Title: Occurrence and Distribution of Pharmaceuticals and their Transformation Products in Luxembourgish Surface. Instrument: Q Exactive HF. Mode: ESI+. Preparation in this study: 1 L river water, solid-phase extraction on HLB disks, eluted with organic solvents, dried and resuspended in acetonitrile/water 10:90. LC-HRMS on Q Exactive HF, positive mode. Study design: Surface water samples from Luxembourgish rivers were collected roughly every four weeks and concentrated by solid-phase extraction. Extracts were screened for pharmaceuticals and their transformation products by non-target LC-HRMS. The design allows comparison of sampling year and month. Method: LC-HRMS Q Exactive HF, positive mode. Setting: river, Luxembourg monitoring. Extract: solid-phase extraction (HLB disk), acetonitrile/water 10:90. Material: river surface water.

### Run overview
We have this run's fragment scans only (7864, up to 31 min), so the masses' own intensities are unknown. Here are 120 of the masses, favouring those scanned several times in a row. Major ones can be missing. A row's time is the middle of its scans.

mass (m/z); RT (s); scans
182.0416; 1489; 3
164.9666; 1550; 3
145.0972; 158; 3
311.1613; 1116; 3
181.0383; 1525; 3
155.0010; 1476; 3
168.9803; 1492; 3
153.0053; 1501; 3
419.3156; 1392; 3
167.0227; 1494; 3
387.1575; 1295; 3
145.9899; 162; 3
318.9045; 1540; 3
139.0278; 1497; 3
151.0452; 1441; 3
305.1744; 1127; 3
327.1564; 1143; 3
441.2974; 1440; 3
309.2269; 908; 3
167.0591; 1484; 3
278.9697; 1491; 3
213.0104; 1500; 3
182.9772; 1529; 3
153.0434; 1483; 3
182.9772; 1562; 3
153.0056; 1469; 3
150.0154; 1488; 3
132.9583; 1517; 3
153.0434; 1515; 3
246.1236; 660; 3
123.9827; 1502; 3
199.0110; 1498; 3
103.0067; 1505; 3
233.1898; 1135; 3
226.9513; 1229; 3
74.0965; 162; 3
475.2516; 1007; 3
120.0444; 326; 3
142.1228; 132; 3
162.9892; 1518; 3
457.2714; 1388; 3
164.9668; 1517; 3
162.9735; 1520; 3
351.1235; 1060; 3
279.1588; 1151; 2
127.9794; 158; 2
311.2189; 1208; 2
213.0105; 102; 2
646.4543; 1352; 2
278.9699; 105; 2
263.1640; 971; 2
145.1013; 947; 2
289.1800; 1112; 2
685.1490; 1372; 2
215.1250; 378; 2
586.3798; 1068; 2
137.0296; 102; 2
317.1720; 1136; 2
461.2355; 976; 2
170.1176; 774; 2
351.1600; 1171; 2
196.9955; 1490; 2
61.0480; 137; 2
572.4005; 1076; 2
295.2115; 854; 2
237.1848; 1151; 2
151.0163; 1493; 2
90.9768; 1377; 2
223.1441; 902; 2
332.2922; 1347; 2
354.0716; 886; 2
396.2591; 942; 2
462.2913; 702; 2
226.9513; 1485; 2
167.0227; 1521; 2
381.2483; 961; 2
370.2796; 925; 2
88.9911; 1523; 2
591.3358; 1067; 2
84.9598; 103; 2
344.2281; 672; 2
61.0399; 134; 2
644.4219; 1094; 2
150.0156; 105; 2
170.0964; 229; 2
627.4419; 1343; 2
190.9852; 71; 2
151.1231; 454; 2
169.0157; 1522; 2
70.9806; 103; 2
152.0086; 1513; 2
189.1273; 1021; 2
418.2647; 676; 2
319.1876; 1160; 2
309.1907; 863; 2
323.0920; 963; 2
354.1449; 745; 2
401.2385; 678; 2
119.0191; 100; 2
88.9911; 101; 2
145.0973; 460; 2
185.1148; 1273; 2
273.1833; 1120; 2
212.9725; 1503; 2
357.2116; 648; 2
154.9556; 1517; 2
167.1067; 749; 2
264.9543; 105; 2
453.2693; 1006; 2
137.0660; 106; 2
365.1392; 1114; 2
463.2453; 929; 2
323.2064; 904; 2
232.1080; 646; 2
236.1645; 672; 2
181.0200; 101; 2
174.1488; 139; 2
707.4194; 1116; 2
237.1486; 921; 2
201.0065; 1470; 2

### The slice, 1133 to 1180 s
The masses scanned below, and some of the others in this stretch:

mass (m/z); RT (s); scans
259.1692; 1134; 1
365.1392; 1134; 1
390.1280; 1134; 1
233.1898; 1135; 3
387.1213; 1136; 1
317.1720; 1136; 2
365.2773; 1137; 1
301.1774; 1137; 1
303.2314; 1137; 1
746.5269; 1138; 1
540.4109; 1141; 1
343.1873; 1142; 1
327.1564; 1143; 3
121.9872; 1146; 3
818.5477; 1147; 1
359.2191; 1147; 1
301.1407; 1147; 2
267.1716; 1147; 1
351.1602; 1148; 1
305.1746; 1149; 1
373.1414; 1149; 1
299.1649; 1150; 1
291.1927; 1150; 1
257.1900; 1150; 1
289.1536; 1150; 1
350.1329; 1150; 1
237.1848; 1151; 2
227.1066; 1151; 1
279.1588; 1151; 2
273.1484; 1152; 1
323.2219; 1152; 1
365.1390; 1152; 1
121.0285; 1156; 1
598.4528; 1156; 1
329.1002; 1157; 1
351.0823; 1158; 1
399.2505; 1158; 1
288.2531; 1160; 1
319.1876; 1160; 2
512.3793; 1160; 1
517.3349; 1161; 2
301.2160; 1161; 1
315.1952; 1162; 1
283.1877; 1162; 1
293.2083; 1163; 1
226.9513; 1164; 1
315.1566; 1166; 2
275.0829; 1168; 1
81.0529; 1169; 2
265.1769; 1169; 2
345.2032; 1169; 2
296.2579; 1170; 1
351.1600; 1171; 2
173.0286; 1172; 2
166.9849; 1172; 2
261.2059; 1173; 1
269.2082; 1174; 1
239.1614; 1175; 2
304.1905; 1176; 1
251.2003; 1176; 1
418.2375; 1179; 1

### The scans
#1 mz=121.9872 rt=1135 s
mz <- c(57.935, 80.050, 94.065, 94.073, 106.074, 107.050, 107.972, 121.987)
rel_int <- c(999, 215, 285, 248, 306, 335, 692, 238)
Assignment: Reads as inorganic or metal-containing ion. A better scan would help confirm this. (p = 0.78)

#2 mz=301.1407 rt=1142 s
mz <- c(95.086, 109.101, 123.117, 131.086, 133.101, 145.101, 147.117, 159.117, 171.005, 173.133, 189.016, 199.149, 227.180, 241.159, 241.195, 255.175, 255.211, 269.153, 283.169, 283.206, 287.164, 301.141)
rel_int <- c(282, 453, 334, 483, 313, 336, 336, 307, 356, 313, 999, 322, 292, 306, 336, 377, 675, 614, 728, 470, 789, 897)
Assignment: Ion formula probably C16H22NaO4+. A better scan would help confirm this. (p = 0.88).
Peak formulas, by exact mass: 301.141 C16H22NaO4+ (precursor); 199.149 C15H19+; 189.016 C8H6NaO4+; 173.133 C13H17+; 159.117 C12H15+; 147.117 C11H15+; 145.101 C11H13+; 133.101 C10H13+; 131.086 C10H11+; 123.117 C9H15+; 109.101 C8H13+; 95.086 C7H11+

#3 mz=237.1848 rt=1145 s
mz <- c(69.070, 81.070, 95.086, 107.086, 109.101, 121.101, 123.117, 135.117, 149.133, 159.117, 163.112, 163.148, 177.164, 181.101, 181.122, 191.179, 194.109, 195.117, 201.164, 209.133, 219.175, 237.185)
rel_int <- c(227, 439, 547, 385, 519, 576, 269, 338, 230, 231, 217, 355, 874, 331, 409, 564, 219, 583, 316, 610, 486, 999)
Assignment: Likely formula C15H24O2 ([M+H]+, ion C15H25O2+). (p = 0.84).
Peak formulas, by exact mass: 237.185 C15H25O2+ (precursor); 219.175 C15H23O+ (H2O lost); 201.164 C15H21+ (2 H2O lost); 191.179 C14H23+ (CH2O2 lost); 181.122 C11H17O2+ (C4H8 lost); 177.164 C13H21+ (C2H4O2 lost); 163.148 C12H19+ (C3H6O2 lost); 163.112 C11H15O+ (C4H10O lost); 159.117 C12H15+; 149.133 C11H17+ (C4H8O2 lost); 135.117 C10H15+; 123.117 C9H15+; 121.101 C9H13+; 109.101 C8H13+; 107.086 C8H11+; 95.086 C7H11+; 81.070 C6H9+; 69.070 C5H9+

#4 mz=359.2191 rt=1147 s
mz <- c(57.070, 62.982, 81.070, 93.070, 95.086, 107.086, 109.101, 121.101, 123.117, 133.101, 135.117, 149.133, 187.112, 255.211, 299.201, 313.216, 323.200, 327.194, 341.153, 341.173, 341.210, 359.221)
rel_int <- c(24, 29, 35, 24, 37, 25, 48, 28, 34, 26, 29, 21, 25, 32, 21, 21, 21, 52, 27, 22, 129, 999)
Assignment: Likely formula C20H32O4 ([M+Na]+, ion C20H32NaO4+). (p = 0.99).
Peak formulas, by exact mass: 359.221 C20H32NaO4+ (precursor); 341.210 C20H30NaO3+ (H2O lost); 327.194 C19H28NaO3+ (CH4O lost); 299.201 C20H27O2+; 255.211 C19H27+; 187.112 C13H15O+; 149.133 C11H17+; 135.117 C10H15+; 133.101 C10H13+; 123.117 C9H15+; 121.101 C9H13+; 109.101 C8H13+; 107.086 C8H11+; 95.086 C7H11+; 93.070 C7H9+; 81.070 C6H9+; 57.070 C4H9+

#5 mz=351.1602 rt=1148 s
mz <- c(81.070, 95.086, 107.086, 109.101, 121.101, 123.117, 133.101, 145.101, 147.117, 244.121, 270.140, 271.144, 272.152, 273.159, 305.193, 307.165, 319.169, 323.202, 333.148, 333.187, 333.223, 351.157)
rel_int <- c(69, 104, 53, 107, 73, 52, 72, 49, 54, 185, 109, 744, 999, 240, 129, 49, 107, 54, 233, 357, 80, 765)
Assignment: Small ions: 147.117 C11H15+, 133.101 C10H13+, 123.117 C9H15+, 121.101 C9H13+, 109.101 C8H13+, 107.086 C8H11+, 95.086 C7H11+, 81.070 C6H9+. No formula scored well. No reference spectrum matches.

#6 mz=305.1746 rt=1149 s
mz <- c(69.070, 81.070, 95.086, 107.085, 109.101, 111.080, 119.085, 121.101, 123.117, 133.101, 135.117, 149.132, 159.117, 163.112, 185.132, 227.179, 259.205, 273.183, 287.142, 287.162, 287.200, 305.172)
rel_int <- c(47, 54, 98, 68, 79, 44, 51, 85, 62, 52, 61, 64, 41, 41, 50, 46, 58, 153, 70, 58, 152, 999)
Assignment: Ion formula probably C18H25O4+. A better scan would help confirm this. (p = 0.80).
Peak formulas, by exact mass: 305.172 C18H25O4+ (precursor); 227.179 C17H23+ (CH2O4 lost); 185.132 C14H17+; 163.112 C11H15O+; 159.117 C12H15+; 149.132 C11H17+; 135.117 C10H15+; 133.101 C10H13+; 123.117 C9H15+; 121.101 C9H13+; 119.085 C9H11+; 111.080 C7H11O+; 109.101 C8H13+; 107.085 C8H11+; 95.086 C7H11+; 81.070 C6H9+; 69.070 C5H9+

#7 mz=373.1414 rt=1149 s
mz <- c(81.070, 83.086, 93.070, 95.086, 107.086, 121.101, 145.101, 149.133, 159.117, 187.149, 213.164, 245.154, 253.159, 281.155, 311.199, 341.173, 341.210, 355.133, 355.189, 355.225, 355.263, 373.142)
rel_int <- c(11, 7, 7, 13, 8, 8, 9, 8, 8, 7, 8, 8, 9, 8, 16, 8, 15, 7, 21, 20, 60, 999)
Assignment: Small ions: 159.117 C12H15+, 149.133 C11H17+, 145.101 C11H13+, 121.101 C9H13+, 107.086 C8H11+, 95.086 C7H11+, 93.070 C7H9+, 83.086 C6H11+, 81.070 C6H9+. No formula scored well. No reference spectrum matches.

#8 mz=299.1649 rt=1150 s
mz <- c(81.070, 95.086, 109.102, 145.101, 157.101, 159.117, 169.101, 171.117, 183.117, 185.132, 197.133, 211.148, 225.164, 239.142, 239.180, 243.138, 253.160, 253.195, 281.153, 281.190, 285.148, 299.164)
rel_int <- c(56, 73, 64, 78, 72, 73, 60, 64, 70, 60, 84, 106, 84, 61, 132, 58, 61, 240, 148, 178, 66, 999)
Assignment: Ion formula probably C19H23O3+. (p = 0.61).
Peak formulas, by exact mass: 299.164 C19H23O3+ (precursor); 285.148 C18H21O3+ (CH2 lost); 281.153 C19H21O2+ (H2O lost); 253.160 C18H21O+ (CH2O2 lost); 243.138 C16H19O2+ (C3H4O lost); 225.164 C17H21+ (C2H2O3 lost); 211.148 C16H19+ (C3H4O3 lost); 197.133 C15H17+; 185.132 C14H17+; 183.117 C14H15+; 171.117 C13H15+; 169.101 C13H13+; 159.117 C12H15+; 157.101 C12H13+; 145.101 C11H13+; 109.102 C8H13+; 95.086 C7H11+; 81.070 C6H9+

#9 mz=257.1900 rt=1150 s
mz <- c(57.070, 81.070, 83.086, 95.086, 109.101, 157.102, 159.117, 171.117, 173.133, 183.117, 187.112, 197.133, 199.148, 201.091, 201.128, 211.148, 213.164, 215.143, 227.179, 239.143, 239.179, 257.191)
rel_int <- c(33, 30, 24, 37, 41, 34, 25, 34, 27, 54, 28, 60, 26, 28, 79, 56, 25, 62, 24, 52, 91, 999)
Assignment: The ion is C18H25O+. (p = 1.00).
Peak formulas, by exact mass: 257.191 C18H25O+ (precursor); 239.179 C18H23+ (H2O lost); 227.179 C17H23+ (CH2O lost); 215.143 C15H19O+ (C3H6 lost); 213.164 C16H21+ (C2H4O lost); 211.148 C16H19+ (C2H6O lost); 201.128 C14H17O+ (C4H8 lost); 199.148 C15H19+ (C3H6O lost); 197.133 C15H17+ (C3H8O lost); 187.112 C13H15O+ (C5H10 lost); 183.117 C14H15+ (C4H10O lost); 173.133 C13H17+ (C5H8O lost); 171.117 C13H15+ (C5H10O lost); 159.117 C12H15+ (C6H10O lost); 157.102 C12H13+; 109.101 C8H13+; 95.086 C7H11+; 83.086 C6H11+; 81.070 C6H9+; 57.070 C4H9+

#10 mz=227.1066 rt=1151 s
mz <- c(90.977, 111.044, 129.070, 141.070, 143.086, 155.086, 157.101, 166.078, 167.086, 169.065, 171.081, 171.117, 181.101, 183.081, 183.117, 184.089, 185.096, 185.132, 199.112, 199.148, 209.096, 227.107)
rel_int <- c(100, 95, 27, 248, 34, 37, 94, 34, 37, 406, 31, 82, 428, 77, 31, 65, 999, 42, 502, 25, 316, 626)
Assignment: The ion is C15H15O2+. (p = 1.00).
Peak formulas, by exact mass: 227.107 C15H15O2+ (precursor); 209.096 C15H13O+ (H2O lost); 199.112 C14H15O+ (CO lost); 185.096 C13H13O+ (C2H2O lost); 183.081 C13H11O+ (C2H4O lost); 181.101 C14H13+ (CH2O2 lost); 171.117 C13H15+ (C2O2 lost); 169.065 C12H9O+ (C3H6O lost); 157.101 C12H13+ (C3H2O2 lost); 141.070 C11H9+ (C4H6O2 lost); 111.044 C6H7O2+

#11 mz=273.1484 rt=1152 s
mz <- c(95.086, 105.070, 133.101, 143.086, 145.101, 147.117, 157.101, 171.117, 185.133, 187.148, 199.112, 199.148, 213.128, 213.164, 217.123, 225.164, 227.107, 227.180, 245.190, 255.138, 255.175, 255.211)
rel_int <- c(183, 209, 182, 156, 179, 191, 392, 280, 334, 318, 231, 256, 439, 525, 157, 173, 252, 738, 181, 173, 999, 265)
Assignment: Ion formula probably C17H21O3+. (p = 0.63).
Peak formulas, by exact mass: 255.138 C17H19O2+ (H2O lost); 227.107 C15H15O2+ (C2H6O lost); 217.123 C14H17O2+ (C3H4O lost); 213.128 C15H17O+ (C2H4O2 lost); 199.148 C15H19+ (C2H2O3 lost); 199.112 C14H15O+ (C3H6O2 lost); 187.148 C14H19+ (C3H2O3 lost); 185.133 C14H17+ (C3H4O3 lost); 171.117 C13H15+; 157.101 C12H13+; 147.117 C11H15+; 145.101 C11H13+; 143.086 C11H11+; 133.101 C10H13+; 105.070 C8H9+; 95.086 C7H11+

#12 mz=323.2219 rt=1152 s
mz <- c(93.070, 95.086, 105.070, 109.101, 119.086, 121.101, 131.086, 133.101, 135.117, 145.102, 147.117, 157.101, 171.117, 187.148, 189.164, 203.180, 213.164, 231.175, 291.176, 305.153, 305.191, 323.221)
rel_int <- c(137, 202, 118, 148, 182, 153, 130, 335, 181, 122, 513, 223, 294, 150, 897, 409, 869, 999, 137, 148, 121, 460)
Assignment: The ion is C19H31O4+. (p = 1.00).
Peak formulas, by exact mass: 323.221 C19H31O4+ (precursor); 231.175 C16H23O+ (C3H8O3 lost); 213.164 C16H21+; 203.180 C15H23+; 189.164 C14H21+; 187.148 C14H19+; 171.117 C13H15+; 157.101 C12H13+; 147.117 C11H15+; 145.102 C11H13+; 135.117 C10H15+; 133.101 C10H13+; 131.086 C10H11+; 121.101 C9H13+; 119.086 C9H11+; 109.101 C8H13+; 105.070 C8H9+; 95.086 C7H11+; 93.070 C7H9+

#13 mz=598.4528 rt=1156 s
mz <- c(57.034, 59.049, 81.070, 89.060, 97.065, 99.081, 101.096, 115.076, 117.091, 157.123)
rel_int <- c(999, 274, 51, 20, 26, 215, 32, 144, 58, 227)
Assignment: Likely formula C30H60O10 ([M+NH4]+, ion C30H64NO10+). (p = 0.95). Class: Organooxygen compounds.
Ranked candidates for C30H60O10 [M+NH4]+: C=CCOCC(C)OCC(C)OCC(C)OCC(C)OCC(C)OCC(C)OCC(C)OCC(C)OCC(C)O (in silico), p=0.18; C=CCOC(C)COC(C)COC(C)COC(C)COC(C)COC(C)COC(C)COC(C)COC(C)CO (in silico), p=0.05; other, p=0.77
Peak formulas, by exact mass: 157.123 C9H17O2+; 117.091 C6H13O2+; 115.076 C6H11O2+; 99.081 C6H11O+; 81.070 C6H9+; 59.049 C3H7O+; 57.034 C3H5O+

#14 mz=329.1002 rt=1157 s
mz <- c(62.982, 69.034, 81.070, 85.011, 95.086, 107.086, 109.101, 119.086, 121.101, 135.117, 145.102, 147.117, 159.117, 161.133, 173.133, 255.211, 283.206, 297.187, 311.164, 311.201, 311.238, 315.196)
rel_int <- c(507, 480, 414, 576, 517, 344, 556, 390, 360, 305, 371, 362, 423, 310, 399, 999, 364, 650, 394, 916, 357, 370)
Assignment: The ion is C12H26O4PS2+. This ion alone may not settle the call.

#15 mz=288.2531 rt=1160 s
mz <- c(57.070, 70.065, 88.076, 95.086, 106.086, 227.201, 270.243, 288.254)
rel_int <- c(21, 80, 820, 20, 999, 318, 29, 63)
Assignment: C16H33NO3, seen as [M+H]+. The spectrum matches Lauryl diethanolamide, C(CC)CCCCCCCCC(=O)N(CCO)CCO (MSI level 2). The spectrum does not place double bonds or branches. Belongs to Lipids and lipid-like molecules > Fatty Acyls.
Peak formulas, by exact mass: 288.254 C16H34NO3+ (precursor); 270.243 C16H32NO2+ (H2O lost); 227.201 C14H27O2+ (C2H7NO lost); 106.086 C4H12NO2+; 95.086 C7H11+; 88.076 C4H10NO+; 70.065 C4H8N+

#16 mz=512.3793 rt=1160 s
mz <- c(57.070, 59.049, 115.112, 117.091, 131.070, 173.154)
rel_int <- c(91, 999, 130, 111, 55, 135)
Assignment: Formula candidates: C25H54NO9+ 0.84. Top candidate: [M+NH4]+ of C25H50O9. Assuming C25H54NO9+: peaks explained: 173.154 C10H21O2+, 131.070 C6H11O3+, 117.091 C6H13O2+, 115.112 C7H15O+, 59.049 C3H7O+, 57.070 C4H9+. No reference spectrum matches.

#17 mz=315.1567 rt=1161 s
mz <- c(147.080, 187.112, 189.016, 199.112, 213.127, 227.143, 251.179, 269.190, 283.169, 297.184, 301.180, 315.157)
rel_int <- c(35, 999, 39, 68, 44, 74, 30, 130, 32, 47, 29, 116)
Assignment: Likely formula C17H24O4 ([M+Na]+, ion C17H24NaO4+). A better scan would help confirm this. (p = 0.89).
Peak formulas, by exact mass: 315.157 C17H24NaO4+ (precursor); 227.143 C16H19O+; 213.127 C15H17O+; 199.112 C14H15O+; 187.112 C13H15O+

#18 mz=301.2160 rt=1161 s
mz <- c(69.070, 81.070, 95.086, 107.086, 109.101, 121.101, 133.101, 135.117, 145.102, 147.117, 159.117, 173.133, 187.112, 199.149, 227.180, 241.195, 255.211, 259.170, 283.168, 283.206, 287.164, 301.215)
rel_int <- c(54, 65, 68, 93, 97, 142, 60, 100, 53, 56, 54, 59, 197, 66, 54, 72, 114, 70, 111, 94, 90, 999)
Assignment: The ion is C20H29O2+. (p = 1.00).
Peak formulas, by exact mass: 301.215 C20H29O2+ (precursor); 283.206 C20H27O+ (H2O lost); 259.170 C17H23O2+ (C3H6 lost); 255.211 C19H27+ (CH2O2 lost); 241.195 C18H25+ (C2H4O2 lost); 227.180 C17H23+ (C3H6O2 lost); 199.149 C15H19+; 187.112 C13H15O+; 173.133 C13H17+; 159.117 C12H15+; 147.117 C11H15+; 145.102 C11H13+; 135.117 C10H15+; 133.101 C10H13+; 121.101 C9H13+; 109.101 C8H13+; 107.086 C8H11+; 95.086 C7H11+; 81.070 C6H9+; 69.070 C5H9+

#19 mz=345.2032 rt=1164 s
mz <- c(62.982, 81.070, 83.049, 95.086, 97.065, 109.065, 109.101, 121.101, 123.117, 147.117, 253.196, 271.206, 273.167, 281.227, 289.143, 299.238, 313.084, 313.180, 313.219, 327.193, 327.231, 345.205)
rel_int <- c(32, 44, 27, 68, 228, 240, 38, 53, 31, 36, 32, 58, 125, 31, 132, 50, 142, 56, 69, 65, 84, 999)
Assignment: Likely formula C19H30O4 ([M+Na]+, ion C19H30NaO4+). (p = 0.92).
Peak formulas, by exact mass: 345.205 C19H30NaO4+ (precursor); 327.193 C19H28NaO3+ (H2O lost); 271.206 C19H27O+; 253.196 C19H25+; 147.117 C11H15+; 123.117 C9H15+; 121.101 C9H13+; 109.101 C8H13+; 109.065 C7H9O+; 97.065 C6H9O+; 95.086 C7H11+; 83.049 C5H7O+; 81.070 C6H9+

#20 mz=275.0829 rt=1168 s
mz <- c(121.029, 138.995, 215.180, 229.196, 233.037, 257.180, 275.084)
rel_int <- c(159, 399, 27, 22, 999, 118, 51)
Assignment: Likely formula C16H15ClO2 ([M+H]+, ion C16H16ClO2+). (p = 0.97). Class: Benzene and substituted derivatives.
Peak formulas, by exact mass: 275.084 C16H16ClO2+ (precursor); 233.037 C13H10ClO2+ (C3H6 lost); 138.995 C7H4ClO+; 121.029 C7H5O2+

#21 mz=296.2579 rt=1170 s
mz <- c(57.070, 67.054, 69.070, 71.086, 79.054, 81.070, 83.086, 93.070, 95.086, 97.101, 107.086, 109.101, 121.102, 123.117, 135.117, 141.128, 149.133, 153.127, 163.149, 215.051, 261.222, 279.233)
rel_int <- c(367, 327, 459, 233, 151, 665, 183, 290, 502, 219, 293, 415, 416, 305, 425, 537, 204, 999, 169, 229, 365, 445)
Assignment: The ion is C18H34NO2+. (p = 0.97).
Peak formulas, by exact mass: 279.233 C18H31O2+ (NH3 lost); 261.222 C18H29O+ (H2O + NH3 lost); 163.149 C12H19+; 153.127 C10H17O+; 149.133 C11H17+; 141.128 C9H17O+; 135.117 C10H15+; 123.117 C9H15+; 121.102 C9H13+; 109.101 C8H13+; 107.086 C8H11+; 97.101 C7H13+; 95.086 C7H11+; 93.070 C7H9+; 83.086 C6H11+; 81.070 C6H9+; 79.054 C6H7+; 71.086 C5H11+; 69.070 C5H9+; 67.054 C5H7+; 57.070 C4H9+

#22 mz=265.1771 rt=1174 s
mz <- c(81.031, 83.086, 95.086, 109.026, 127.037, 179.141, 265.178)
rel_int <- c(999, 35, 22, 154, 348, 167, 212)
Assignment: Formula candidates: C14H26NaO3+ 0.19. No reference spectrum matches.

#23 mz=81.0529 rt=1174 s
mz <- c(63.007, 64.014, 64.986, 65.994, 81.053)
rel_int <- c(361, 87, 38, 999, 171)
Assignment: Ion formula probably C5H6N+. The selected precursor is its M+1 isotope peak.

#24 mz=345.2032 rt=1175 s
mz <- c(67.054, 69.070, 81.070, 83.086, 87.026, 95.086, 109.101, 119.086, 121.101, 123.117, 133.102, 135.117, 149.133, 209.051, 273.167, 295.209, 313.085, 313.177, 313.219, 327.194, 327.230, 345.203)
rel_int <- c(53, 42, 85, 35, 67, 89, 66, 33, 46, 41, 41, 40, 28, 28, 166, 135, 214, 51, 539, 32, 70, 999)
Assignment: The ion is C19H30NaO4+. A better scan would help confirm this.

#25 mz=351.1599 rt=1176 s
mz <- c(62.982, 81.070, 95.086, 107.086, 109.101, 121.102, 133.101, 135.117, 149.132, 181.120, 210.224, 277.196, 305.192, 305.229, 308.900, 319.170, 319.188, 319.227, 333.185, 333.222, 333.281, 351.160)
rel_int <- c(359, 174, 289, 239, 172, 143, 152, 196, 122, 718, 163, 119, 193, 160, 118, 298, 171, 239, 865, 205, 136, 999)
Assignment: Small ions: 149.132 C11H17+, 135.117 C10H15+, 133.101 C10H13+, 121.102 C9H13+, 109.101 C8H13+, 107.086 C8H11+, 95.086 C7H11+, 81.070 C6H9+. No formula scored well. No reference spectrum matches.

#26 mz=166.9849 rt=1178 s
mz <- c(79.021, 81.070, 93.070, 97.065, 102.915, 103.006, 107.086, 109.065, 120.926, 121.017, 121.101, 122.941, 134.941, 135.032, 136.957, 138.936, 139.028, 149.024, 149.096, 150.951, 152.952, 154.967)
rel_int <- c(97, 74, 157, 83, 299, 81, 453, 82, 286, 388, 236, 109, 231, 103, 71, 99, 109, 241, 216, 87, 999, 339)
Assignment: Reads as inorganic or metal-containing ion. A better scan would help confirm this. (p = 0.78)

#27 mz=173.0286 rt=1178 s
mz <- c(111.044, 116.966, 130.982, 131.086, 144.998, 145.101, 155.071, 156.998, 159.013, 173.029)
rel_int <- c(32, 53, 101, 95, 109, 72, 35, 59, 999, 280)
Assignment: Losses from the precursor: C2H4 to 144.998, C3H6 to 130.982. No formula scored well. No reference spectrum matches.

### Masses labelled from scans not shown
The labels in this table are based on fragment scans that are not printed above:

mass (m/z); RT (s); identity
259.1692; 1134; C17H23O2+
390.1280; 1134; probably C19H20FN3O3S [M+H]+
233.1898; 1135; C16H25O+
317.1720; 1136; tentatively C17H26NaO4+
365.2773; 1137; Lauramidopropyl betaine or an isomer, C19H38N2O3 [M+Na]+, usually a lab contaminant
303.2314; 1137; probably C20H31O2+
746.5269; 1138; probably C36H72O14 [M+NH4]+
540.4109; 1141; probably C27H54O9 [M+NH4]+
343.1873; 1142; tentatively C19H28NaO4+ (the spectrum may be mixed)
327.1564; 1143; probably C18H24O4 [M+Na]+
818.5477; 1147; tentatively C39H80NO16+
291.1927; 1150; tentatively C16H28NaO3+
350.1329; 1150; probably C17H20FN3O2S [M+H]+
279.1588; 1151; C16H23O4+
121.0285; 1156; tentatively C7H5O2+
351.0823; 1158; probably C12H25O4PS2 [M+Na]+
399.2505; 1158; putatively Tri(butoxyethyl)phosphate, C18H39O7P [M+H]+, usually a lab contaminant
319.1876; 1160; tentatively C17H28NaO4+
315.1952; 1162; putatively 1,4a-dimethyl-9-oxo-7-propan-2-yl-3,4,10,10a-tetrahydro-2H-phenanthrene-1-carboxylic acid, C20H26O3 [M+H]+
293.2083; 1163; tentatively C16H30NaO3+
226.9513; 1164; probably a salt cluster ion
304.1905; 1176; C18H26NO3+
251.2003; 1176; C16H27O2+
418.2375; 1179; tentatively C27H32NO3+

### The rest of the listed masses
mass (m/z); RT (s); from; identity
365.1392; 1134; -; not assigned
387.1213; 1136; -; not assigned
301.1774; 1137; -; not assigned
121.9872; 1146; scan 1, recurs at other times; probably an inorganic or metal-containing ion (perhaps background, or a peak's tail)
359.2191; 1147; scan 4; probably C20H32O4 [M+Na]+
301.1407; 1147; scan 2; tentatively C16H22NaO4+
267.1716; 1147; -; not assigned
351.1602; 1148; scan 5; not assigned
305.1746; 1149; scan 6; tentatively C18H25O4+
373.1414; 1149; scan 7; not assigned
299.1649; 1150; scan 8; tentatively C19H23O3+
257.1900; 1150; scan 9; C18H25O+
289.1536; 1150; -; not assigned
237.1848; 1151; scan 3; probably C15H24O2 [M+H]+
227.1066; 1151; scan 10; C15H15O2+
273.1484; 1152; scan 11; tentatively C17H21O3+
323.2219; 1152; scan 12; C19H31O4+
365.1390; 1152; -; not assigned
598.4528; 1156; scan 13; probably C30H60O10 [M+NH4]+
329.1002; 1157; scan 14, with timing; probably [M+H]+ of the molecule that gives 351.0823 (C12H25O4PS2)
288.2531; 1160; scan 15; putatively Lauryl diethanolamide or an isomer, C16H33NO3 [M+H]+, usually a lab contaminant
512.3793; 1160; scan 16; not assigned
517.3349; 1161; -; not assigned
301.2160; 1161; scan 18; C20H29O2+
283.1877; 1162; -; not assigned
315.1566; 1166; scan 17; probably C17H24O4 [M+Na]+
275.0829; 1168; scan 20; probably C16H15ClO2 [M+H]+
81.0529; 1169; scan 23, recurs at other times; perhaps an isotope peak of C5H6N+ (perhaps background, or a peak's tail)
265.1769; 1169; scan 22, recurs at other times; not assigned (perhaps background, or a peak's tail)
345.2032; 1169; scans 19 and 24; probably C19H30O4 [M+Na]+
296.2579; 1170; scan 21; C18H34NO2+
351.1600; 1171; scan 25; not assigned
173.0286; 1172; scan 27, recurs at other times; not assigned (perhaps background, or a peak's tail)
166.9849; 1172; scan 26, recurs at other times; probably an inorganic or metal-containing ion (perhaps background, or a peak's tail)
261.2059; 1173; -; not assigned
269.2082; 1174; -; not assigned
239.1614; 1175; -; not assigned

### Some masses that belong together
- At 1158 s, 2 masses probably come from one molecule, C12H25O4PS2: 351.0823 [M+Na]+ and 329.1002 [M+H]+.